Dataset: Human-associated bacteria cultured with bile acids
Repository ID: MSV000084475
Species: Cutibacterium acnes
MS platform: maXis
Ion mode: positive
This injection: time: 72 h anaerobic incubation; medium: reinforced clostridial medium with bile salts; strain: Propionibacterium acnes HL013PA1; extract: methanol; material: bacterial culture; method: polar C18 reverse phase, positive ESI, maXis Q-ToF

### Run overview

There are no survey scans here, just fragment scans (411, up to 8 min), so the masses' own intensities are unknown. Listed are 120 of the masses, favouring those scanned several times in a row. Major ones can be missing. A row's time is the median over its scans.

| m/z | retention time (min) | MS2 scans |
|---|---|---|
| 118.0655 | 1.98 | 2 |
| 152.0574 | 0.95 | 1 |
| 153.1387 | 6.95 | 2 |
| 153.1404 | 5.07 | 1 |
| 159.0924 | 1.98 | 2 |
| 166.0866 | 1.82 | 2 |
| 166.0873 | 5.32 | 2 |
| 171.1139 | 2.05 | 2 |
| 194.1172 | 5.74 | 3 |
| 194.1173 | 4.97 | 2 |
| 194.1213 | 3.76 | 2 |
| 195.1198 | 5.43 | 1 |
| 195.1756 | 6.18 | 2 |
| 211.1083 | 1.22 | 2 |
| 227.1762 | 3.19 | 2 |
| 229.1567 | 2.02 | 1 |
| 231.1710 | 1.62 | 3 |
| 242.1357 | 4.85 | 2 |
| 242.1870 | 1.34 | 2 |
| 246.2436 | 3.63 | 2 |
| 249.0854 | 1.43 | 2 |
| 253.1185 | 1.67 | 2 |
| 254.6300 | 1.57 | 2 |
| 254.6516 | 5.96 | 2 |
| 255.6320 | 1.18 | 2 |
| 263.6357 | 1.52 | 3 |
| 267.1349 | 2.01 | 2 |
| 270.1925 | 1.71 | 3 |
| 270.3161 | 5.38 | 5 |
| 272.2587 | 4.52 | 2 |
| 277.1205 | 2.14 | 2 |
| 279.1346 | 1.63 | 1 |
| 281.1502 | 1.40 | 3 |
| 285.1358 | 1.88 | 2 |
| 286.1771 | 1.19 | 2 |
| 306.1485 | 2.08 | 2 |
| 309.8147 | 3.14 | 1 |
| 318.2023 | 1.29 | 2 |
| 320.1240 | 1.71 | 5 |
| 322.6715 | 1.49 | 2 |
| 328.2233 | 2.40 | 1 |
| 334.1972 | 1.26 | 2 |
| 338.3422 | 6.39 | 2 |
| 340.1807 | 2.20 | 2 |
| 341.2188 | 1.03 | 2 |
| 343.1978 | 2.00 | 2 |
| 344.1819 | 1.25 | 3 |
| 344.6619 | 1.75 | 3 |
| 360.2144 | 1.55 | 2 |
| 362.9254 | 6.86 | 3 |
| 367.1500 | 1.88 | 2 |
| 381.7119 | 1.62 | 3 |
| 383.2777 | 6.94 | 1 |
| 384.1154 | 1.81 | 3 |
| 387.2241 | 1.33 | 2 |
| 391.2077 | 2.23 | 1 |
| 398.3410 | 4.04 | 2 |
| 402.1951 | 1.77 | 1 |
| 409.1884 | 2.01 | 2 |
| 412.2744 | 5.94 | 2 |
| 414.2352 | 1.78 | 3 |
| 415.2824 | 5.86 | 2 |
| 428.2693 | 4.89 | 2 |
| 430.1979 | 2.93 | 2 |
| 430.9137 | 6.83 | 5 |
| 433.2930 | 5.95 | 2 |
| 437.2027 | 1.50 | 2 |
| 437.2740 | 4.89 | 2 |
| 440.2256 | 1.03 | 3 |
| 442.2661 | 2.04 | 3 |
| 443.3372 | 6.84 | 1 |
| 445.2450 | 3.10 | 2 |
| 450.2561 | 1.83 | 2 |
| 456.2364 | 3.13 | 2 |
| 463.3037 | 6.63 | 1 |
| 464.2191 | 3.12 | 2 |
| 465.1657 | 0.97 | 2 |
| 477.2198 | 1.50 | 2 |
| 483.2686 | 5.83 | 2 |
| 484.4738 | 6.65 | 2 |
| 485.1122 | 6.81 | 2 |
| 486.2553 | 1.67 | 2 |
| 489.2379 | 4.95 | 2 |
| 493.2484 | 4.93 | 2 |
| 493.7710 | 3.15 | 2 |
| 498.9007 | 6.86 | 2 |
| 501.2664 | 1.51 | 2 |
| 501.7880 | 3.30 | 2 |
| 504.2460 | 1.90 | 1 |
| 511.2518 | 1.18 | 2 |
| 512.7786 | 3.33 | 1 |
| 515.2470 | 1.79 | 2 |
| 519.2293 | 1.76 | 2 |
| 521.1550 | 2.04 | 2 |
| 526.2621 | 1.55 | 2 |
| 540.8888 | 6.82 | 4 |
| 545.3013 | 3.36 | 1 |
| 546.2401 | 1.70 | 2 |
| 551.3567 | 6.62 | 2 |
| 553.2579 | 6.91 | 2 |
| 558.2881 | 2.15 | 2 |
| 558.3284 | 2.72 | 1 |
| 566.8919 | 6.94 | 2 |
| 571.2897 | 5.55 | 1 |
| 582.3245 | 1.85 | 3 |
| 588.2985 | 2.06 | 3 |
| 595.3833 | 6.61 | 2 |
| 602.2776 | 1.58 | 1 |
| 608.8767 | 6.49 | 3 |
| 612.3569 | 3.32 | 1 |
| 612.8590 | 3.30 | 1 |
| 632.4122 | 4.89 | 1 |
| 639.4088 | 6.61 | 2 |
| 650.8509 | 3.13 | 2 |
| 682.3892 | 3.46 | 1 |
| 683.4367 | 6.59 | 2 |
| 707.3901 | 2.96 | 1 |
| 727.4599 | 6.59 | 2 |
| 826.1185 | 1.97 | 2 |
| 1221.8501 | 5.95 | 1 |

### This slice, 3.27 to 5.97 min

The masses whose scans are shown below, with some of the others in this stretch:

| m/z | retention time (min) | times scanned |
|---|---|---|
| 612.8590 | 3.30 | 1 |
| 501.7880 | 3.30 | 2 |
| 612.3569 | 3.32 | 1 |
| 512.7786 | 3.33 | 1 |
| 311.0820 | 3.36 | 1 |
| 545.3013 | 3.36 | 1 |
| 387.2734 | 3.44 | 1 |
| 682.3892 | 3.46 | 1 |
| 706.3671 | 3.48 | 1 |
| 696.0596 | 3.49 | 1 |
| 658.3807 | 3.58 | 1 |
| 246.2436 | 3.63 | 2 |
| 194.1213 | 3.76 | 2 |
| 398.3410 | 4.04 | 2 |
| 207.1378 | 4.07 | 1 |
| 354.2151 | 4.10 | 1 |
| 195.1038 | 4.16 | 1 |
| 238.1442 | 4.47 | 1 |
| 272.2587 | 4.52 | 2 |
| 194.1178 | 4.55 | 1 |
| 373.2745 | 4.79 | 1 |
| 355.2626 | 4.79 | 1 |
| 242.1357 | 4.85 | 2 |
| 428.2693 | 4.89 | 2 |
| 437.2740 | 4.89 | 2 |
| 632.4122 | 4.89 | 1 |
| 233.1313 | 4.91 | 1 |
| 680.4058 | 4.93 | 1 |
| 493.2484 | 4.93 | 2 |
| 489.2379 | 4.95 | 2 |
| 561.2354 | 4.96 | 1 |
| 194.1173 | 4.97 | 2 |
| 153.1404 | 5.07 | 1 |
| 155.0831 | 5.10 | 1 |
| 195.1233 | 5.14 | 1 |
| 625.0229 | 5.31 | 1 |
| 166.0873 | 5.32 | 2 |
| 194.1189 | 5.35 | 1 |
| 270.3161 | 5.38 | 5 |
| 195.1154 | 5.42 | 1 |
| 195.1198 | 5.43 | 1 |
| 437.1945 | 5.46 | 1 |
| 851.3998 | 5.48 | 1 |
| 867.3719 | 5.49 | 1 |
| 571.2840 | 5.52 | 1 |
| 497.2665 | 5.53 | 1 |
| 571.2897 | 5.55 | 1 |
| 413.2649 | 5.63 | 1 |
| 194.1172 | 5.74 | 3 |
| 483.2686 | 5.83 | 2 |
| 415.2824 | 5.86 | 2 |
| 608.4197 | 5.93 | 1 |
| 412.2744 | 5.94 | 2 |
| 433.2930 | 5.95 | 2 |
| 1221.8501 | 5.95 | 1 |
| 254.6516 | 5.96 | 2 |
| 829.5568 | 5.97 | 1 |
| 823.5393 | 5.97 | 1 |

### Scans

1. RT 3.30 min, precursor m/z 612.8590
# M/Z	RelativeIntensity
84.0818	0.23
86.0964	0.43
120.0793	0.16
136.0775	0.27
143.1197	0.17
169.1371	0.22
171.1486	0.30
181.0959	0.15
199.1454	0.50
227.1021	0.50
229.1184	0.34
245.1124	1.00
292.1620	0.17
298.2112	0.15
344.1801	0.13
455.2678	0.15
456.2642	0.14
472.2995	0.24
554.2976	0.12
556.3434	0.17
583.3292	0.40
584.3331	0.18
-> Low-mass fragments fit 86.0964 C5H12N+. Often a marker: 86.0964 (leucine or isoleucine immonium); isomers are possible.

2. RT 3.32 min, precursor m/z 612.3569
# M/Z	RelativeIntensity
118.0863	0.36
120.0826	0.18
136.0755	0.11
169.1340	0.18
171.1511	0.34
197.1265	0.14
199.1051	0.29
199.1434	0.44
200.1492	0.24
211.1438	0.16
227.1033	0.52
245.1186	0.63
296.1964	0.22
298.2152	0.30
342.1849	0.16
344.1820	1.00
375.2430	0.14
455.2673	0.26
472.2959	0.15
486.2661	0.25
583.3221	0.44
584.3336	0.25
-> Low-mass fragments fit 169.1340 C9H17N2O+, 118.0863 C5H12NO2+.

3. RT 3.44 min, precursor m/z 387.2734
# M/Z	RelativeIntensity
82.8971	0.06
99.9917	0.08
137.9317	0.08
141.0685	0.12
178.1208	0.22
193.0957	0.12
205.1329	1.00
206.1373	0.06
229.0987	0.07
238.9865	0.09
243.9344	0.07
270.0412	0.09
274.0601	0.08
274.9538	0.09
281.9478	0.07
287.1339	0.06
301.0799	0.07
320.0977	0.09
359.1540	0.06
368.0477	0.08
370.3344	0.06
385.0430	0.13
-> Ion formula probably C20H36N4NaO2+. This scan alone may not settle the call.

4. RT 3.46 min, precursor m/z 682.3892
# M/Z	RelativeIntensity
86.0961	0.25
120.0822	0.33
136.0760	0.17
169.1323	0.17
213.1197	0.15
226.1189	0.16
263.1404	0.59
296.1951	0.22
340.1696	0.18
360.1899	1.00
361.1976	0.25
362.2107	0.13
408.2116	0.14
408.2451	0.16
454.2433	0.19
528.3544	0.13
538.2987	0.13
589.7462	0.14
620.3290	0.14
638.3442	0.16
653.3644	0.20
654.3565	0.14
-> Losses from the precursor: C2H4 to 654.3565. Low-mass fragments fit 136.0760 C8H10NO+, 86.0961 C5H12N+. Often a marker: 136.0760 (tyrosine immonium), 86.0961 (leucine or isoleucine immonium); isomers are possible.

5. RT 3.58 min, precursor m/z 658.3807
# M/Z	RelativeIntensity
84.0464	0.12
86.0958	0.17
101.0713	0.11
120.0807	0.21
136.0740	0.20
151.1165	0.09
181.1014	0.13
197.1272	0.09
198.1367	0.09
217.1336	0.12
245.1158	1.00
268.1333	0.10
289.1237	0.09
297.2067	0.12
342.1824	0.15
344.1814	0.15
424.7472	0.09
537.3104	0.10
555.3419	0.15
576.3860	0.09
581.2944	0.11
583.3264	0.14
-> Low-mass fragments fit 120.0807 C8H10N+, 101.0713 C4H9N2O+, 86.0958 C5H12N+. Often a marker: 120.0807 (phenylalanine immonium), 86.0958 (leucine or isoleucine immonium); isomers are possible.

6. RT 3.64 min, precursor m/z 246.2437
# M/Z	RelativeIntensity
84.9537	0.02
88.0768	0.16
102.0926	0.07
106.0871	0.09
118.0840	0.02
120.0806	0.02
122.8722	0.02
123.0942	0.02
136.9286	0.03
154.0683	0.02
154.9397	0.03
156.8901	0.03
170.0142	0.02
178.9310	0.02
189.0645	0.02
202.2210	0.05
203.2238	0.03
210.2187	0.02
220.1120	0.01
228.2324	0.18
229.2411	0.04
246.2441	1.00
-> Losses from the precursor: H2O to 228.2324. Composition C14H32NO2+; not identified further. This scan alone may not settle the call.

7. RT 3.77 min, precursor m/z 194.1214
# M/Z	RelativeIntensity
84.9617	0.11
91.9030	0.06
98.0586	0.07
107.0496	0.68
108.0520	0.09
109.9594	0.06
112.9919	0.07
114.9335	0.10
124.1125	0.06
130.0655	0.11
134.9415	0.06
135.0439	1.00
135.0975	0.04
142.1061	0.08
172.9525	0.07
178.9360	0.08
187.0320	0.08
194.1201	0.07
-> No confident match or formula.

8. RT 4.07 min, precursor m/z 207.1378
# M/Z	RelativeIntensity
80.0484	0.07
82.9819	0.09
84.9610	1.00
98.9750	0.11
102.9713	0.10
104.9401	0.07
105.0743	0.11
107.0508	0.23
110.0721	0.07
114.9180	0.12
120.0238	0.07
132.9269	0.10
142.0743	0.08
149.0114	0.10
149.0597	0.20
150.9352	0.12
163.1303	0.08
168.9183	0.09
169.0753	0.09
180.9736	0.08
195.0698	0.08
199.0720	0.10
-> Ion formula probably C13H19O2+. Some main peaks are unassigned, so the spectrum may be mixed.

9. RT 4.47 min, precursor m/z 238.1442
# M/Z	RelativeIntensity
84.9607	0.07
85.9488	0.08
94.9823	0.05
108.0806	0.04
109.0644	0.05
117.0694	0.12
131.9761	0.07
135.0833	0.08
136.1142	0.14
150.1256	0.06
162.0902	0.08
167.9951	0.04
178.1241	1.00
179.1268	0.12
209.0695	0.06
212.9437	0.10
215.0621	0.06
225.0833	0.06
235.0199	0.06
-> Losses from the precursor: C2H4O2 to 178.1241. Composition C13H20NO3+; not identified further. This scan alone may not settle the call.

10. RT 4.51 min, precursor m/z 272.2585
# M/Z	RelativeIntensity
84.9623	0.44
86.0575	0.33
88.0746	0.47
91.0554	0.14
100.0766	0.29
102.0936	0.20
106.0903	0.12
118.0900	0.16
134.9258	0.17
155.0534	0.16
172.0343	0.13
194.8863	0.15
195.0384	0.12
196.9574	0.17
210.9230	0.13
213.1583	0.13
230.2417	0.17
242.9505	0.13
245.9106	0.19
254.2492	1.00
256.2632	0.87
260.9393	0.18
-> Ion C16H34NO2+, likely [M+H]+ of C16H33NO2; structure open. Some main peaks are unassigned, so the spectrum may be mixed.

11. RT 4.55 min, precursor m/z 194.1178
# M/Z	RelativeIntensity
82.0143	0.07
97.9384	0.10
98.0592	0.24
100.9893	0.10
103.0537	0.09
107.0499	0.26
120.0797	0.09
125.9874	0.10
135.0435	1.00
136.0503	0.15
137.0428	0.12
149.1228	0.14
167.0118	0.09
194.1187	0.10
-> Losses from the precursor: C3H9N to 135.0435. Composition C11H16NO2+; not identified further. This scan alone may not settle the call.

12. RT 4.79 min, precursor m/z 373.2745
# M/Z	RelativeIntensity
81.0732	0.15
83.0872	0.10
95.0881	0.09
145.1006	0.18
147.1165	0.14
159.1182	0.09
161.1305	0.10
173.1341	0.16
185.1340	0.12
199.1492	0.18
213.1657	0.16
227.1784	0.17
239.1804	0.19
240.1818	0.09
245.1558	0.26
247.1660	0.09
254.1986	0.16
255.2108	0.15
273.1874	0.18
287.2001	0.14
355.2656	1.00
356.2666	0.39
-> Composition C24H37O3+; not identified further.

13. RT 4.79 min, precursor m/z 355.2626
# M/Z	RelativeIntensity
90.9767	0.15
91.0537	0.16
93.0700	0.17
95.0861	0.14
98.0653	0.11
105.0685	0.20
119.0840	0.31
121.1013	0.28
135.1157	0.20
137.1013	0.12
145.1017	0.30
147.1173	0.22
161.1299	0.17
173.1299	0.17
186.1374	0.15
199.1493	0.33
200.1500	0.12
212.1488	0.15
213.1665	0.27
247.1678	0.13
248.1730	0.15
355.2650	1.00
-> Composition C24H35O2+; not identified further.

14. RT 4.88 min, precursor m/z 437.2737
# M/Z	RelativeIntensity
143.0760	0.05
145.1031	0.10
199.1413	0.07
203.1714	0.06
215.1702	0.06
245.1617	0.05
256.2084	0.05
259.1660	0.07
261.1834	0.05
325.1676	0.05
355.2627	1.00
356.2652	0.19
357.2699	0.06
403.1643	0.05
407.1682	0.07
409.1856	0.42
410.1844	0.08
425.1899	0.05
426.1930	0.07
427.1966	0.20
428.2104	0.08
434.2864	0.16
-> Ion formula probably C25H41O4S+. This scan alone may not settle the call.

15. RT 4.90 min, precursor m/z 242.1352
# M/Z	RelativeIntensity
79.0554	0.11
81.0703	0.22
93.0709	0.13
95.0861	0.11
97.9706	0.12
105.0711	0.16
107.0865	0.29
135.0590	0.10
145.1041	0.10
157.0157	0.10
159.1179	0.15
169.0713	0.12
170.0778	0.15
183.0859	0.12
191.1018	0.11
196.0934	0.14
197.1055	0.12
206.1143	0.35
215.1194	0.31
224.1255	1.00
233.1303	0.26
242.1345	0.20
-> Losses from the precursor: H2O to 224.1255, 2 H2O to 206.1143, C2H6O to 196.0934.

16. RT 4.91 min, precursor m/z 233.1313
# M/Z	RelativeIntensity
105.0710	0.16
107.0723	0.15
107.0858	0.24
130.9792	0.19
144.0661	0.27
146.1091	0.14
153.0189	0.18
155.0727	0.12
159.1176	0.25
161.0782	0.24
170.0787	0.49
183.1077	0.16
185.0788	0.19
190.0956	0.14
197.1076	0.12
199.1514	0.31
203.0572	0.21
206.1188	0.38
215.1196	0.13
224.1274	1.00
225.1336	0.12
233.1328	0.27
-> Losses from the precursor: H2O to 215.1196. Low-mass fragments fit 159.1176 C12H15+, 107.0858 C8H11+.

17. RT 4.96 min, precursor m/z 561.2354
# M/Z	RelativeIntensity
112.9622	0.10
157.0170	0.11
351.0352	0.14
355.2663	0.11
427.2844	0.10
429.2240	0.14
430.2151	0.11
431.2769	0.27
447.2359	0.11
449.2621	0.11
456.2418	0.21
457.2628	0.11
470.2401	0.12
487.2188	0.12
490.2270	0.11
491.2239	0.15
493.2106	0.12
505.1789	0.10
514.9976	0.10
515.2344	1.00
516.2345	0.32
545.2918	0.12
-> Ion formula probably C29H37O11+. This scan alone may not settle the call.

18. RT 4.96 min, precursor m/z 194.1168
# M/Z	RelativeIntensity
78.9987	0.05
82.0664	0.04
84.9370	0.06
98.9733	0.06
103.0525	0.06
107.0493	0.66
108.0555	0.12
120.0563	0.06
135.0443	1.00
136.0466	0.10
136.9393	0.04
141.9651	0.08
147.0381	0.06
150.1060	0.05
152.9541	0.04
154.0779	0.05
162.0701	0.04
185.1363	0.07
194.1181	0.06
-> Losses from the precursor: C3H9N to 135.0443. Composition C11H16NO2+; not identified further. This scan alone may not settle the call.

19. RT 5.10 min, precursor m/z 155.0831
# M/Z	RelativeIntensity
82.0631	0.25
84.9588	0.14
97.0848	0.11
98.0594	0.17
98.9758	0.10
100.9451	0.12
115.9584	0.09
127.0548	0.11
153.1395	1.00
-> No annotation.

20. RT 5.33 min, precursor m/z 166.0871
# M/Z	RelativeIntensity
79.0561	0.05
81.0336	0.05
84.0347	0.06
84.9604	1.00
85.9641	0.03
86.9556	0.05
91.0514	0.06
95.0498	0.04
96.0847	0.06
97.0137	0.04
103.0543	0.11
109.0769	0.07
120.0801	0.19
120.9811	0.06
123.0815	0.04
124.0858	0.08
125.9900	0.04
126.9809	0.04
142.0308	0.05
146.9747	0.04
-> Ion formula probably C9H12NO2+. This scan alone may not settle the call. Some main peaks are unassigned, so the spectrum may be mixed.

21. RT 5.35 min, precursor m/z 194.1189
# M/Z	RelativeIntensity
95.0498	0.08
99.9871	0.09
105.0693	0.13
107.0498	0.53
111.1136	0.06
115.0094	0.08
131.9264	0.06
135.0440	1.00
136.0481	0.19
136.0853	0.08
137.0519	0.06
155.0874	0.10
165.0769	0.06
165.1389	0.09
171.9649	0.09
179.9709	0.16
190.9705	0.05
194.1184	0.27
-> Ion formula probably C11H16NO2+. This scan alone may not settle the call.
Chance of each structure:
0.11 (4-carboxyphenyl)methyl-trimethylazanium, C[N+](C)(C)Cc1ccc(C(=O)O)cc1 as [M]+
0.03 2-phenyl-2-(trimethylazaniumyl)acetate, C[N+](C)(C)C(C(=O)[O-])c1ccccc1 as [M+H]+
0.03 C[N+](C)(C)CC(=O)c1ccc(O)cc1 as [M]+ (in silico)
0.83 something else

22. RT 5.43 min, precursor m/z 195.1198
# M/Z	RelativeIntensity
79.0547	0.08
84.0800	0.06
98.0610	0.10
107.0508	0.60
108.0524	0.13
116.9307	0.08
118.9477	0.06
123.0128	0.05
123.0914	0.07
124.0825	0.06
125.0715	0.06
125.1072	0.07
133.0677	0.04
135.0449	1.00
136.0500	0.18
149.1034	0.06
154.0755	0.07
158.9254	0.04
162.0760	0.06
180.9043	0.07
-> Ion formula probably C11H16NO2+. The selected precursor is its M+1 isotope peak.

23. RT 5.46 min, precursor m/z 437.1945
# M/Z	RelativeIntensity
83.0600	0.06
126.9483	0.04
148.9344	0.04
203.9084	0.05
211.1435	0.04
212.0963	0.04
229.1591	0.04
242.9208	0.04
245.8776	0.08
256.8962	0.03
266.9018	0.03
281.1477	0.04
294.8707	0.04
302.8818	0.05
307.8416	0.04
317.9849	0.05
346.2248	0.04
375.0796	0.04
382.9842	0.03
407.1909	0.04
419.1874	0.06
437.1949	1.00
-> Ion formula probably C24H30NaO6+. This scan alone may not settle the call.

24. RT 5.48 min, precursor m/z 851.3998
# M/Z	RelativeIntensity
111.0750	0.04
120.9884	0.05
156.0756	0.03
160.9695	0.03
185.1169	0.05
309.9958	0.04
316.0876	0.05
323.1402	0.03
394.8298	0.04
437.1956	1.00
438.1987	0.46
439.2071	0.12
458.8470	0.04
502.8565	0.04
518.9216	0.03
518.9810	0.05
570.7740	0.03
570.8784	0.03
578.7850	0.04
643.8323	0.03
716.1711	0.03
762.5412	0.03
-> Ion formula probably C48H60NaO12+. This scan alone may not settle the call.

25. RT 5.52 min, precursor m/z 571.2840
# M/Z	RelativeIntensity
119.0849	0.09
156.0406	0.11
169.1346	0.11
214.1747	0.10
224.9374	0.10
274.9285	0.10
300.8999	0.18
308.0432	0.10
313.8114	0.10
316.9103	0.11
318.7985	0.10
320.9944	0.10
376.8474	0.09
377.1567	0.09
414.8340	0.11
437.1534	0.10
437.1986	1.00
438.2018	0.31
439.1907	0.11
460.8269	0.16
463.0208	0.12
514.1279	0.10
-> Low-mass fragments fit 119.0849 C9H11+.

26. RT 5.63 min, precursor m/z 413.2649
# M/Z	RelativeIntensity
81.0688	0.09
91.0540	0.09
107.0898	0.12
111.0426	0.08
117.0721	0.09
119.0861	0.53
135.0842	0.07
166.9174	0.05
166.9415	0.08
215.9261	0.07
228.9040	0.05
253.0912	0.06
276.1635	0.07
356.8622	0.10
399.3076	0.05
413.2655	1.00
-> Ion formula probably C24H38NaO4+. This scan alone may not settle the call.

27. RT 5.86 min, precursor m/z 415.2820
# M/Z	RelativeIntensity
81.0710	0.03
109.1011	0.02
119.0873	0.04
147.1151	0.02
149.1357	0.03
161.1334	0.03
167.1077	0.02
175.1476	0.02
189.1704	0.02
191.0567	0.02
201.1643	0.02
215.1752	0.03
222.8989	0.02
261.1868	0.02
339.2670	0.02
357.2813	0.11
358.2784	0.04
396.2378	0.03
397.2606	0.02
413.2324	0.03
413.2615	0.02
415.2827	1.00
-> Composition C24H40NaO4+; not identified further.

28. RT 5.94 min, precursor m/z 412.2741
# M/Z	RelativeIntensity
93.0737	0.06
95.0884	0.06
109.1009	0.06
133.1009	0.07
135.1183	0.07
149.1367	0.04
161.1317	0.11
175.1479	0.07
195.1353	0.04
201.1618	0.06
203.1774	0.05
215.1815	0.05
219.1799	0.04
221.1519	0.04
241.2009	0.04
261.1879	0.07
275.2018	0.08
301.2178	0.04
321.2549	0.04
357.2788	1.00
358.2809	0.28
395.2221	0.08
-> Low-mass fragments fit 161.1317 C12H17+, 133.1009 C10H13+, 109.1009 C8H13+.

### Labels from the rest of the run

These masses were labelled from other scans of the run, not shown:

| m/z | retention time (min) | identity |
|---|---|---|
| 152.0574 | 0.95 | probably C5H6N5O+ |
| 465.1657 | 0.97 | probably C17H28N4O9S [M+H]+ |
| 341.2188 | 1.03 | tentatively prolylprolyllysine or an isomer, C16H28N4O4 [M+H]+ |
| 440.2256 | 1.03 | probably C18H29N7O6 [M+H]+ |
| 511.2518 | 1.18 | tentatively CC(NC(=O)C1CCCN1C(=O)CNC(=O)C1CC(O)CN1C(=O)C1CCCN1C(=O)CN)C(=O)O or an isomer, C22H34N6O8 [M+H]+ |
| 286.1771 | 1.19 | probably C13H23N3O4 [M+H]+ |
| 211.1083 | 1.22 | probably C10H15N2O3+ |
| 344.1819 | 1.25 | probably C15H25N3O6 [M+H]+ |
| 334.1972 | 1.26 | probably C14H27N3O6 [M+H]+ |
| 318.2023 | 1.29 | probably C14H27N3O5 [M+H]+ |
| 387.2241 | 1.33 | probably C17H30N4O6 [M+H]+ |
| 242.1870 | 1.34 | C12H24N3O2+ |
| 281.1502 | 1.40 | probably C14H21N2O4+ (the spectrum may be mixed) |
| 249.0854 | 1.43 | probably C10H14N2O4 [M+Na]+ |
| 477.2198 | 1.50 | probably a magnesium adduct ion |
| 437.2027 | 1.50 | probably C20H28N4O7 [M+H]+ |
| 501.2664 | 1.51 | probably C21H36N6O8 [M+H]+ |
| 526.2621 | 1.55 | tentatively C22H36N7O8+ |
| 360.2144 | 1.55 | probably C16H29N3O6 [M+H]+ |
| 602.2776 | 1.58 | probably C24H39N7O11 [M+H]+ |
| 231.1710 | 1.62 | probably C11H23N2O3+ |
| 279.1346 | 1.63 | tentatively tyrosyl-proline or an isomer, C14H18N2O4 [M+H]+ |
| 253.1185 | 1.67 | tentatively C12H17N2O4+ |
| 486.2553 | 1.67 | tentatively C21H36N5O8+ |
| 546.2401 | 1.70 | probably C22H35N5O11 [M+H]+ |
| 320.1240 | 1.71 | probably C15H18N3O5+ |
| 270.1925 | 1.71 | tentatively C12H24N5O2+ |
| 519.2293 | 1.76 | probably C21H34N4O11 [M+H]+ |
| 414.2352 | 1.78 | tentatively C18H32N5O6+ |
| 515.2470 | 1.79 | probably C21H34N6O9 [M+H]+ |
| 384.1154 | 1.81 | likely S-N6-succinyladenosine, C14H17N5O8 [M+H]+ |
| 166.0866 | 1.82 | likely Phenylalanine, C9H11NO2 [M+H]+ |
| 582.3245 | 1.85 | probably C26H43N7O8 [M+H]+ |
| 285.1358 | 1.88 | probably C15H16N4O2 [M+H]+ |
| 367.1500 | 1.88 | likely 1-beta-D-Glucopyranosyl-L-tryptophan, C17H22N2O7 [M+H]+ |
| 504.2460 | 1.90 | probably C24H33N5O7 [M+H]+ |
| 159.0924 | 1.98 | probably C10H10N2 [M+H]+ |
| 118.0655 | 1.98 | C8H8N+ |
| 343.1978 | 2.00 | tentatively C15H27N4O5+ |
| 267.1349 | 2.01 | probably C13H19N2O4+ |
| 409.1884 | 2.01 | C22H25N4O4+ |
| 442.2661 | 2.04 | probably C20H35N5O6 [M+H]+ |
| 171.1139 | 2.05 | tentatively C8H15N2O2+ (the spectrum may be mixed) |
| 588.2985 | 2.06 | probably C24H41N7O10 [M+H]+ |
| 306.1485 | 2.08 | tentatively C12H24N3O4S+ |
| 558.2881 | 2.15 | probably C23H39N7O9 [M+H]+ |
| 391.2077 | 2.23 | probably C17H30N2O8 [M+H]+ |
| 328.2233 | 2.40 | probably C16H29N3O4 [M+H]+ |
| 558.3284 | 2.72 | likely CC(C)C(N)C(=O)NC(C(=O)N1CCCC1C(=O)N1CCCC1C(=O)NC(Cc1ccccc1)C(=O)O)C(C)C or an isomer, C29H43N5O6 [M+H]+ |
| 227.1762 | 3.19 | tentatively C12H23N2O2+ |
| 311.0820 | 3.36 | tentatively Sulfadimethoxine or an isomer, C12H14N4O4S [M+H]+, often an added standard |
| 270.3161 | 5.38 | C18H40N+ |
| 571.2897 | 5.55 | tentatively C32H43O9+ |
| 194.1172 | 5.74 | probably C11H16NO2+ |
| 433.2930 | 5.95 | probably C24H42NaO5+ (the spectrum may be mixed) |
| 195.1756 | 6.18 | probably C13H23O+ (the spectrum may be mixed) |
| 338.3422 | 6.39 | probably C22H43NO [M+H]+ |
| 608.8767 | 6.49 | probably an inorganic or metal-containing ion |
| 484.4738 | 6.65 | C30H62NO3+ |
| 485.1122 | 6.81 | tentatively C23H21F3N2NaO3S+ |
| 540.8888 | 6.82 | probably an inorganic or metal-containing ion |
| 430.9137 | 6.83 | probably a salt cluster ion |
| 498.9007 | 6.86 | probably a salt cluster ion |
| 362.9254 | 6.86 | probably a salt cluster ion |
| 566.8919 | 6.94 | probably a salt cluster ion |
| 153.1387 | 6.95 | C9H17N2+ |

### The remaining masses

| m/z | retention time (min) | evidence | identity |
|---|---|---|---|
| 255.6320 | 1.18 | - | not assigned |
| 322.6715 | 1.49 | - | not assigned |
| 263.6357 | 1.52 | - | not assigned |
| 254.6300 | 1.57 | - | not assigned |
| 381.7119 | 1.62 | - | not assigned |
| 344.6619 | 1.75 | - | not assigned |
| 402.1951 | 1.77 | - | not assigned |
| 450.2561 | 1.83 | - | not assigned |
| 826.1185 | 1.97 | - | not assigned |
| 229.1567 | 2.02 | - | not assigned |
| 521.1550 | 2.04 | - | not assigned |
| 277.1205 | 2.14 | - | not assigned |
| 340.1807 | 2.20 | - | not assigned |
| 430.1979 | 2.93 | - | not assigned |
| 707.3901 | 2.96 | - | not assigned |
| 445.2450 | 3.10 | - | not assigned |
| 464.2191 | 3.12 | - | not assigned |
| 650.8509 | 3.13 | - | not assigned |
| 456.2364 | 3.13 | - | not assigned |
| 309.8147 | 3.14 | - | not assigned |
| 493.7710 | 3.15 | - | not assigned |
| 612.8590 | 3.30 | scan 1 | not assigned |
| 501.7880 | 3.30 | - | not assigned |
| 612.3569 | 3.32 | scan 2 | not assigned |
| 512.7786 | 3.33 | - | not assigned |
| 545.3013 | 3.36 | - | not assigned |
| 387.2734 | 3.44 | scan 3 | tentatively C20H36N4NaO2+ |
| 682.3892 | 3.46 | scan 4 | not assigned |
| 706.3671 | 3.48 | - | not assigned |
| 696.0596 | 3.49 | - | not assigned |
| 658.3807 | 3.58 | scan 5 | not assigned |
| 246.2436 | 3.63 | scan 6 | probably C14H32NO2+ |
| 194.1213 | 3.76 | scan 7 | not assigned |
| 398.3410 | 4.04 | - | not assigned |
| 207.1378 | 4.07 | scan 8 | tentatively C13H19O2+ (the spectrum may be mixed) |
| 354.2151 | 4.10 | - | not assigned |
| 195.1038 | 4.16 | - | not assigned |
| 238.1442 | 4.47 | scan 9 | probably C13H20NO3+ |
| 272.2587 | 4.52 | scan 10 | probably C16H33NO2 [M+H]+ (the spectrum may be mixed) |
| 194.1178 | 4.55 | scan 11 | probably C11H16NO2+ |
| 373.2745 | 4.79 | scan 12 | probably C24H37O3+ |
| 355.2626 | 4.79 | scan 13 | probably C24H35O2+ |
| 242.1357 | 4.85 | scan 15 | not assigned |
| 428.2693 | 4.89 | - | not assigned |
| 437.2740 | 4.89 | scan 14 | tentatively C25H41O4S+ |
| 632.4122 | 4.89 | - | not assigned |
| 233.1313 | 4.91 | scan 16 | not assigned |
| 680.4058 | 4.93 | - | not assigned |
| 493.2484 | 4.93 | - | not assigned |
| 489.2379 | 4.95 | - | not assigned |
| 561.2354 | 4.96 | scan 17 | tentatively C29H37O11+ |
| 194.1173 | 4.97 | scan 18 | probably C11H16NO2+ |
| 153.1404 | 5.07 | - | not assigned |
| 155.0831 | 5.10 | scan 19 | not assigned |
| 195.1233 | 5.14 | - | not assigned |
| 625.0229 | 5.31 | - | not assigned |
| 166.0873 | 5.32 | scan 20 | tentatively C9H12NO2+ (the spectrum may be mixed) |
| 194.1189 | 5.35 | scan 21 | tentatively C11H16NO2+ |
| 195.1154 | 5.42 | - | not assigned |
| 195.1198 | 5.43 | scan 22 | perhaps an isotope peak of C11H16NO2+ |
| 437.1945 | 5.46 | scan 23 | tentatively C24H30NaO6+ |
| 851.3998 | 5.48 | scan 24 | tentatively C48H60NaO12+ |
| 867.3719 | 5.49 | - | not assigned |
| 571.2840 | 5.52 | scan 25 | not assigned |
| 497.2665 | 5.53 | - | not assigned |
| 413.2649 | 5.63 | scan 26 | tentatively C24H38NaO4+ |
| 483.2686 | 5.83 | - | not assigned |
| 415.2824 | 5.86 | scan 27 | probably C24H40NaO4+ |
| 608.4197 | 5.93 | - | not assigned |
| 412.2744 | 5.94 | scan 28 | not assigned |
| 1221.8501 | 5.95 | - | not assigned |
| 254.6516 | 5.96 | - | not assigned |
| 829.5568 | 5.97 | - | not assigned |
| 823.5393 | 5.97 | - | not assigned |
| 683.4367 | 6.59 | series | probably a PEG-type polymer or detergent, in a series with steps of C2H4O |
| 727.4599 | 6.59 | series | probably a PEG-type polymer or detergent, in a series with steps of C2H4O |
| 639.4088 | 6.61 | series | probably a PEG-type polymer or detergent, in a series with steps of C2H4O |
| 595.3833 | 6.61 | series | probably a PEG-type polymer or detergent, in a series with steps of C2H4O |
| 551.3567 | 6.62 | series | probably a PEG-type polymer or detergent, in a series with steps of C2H4O |
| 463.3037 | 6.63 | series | probably a PEG-type polymer or detergent, in a series with steps of C2H4O |
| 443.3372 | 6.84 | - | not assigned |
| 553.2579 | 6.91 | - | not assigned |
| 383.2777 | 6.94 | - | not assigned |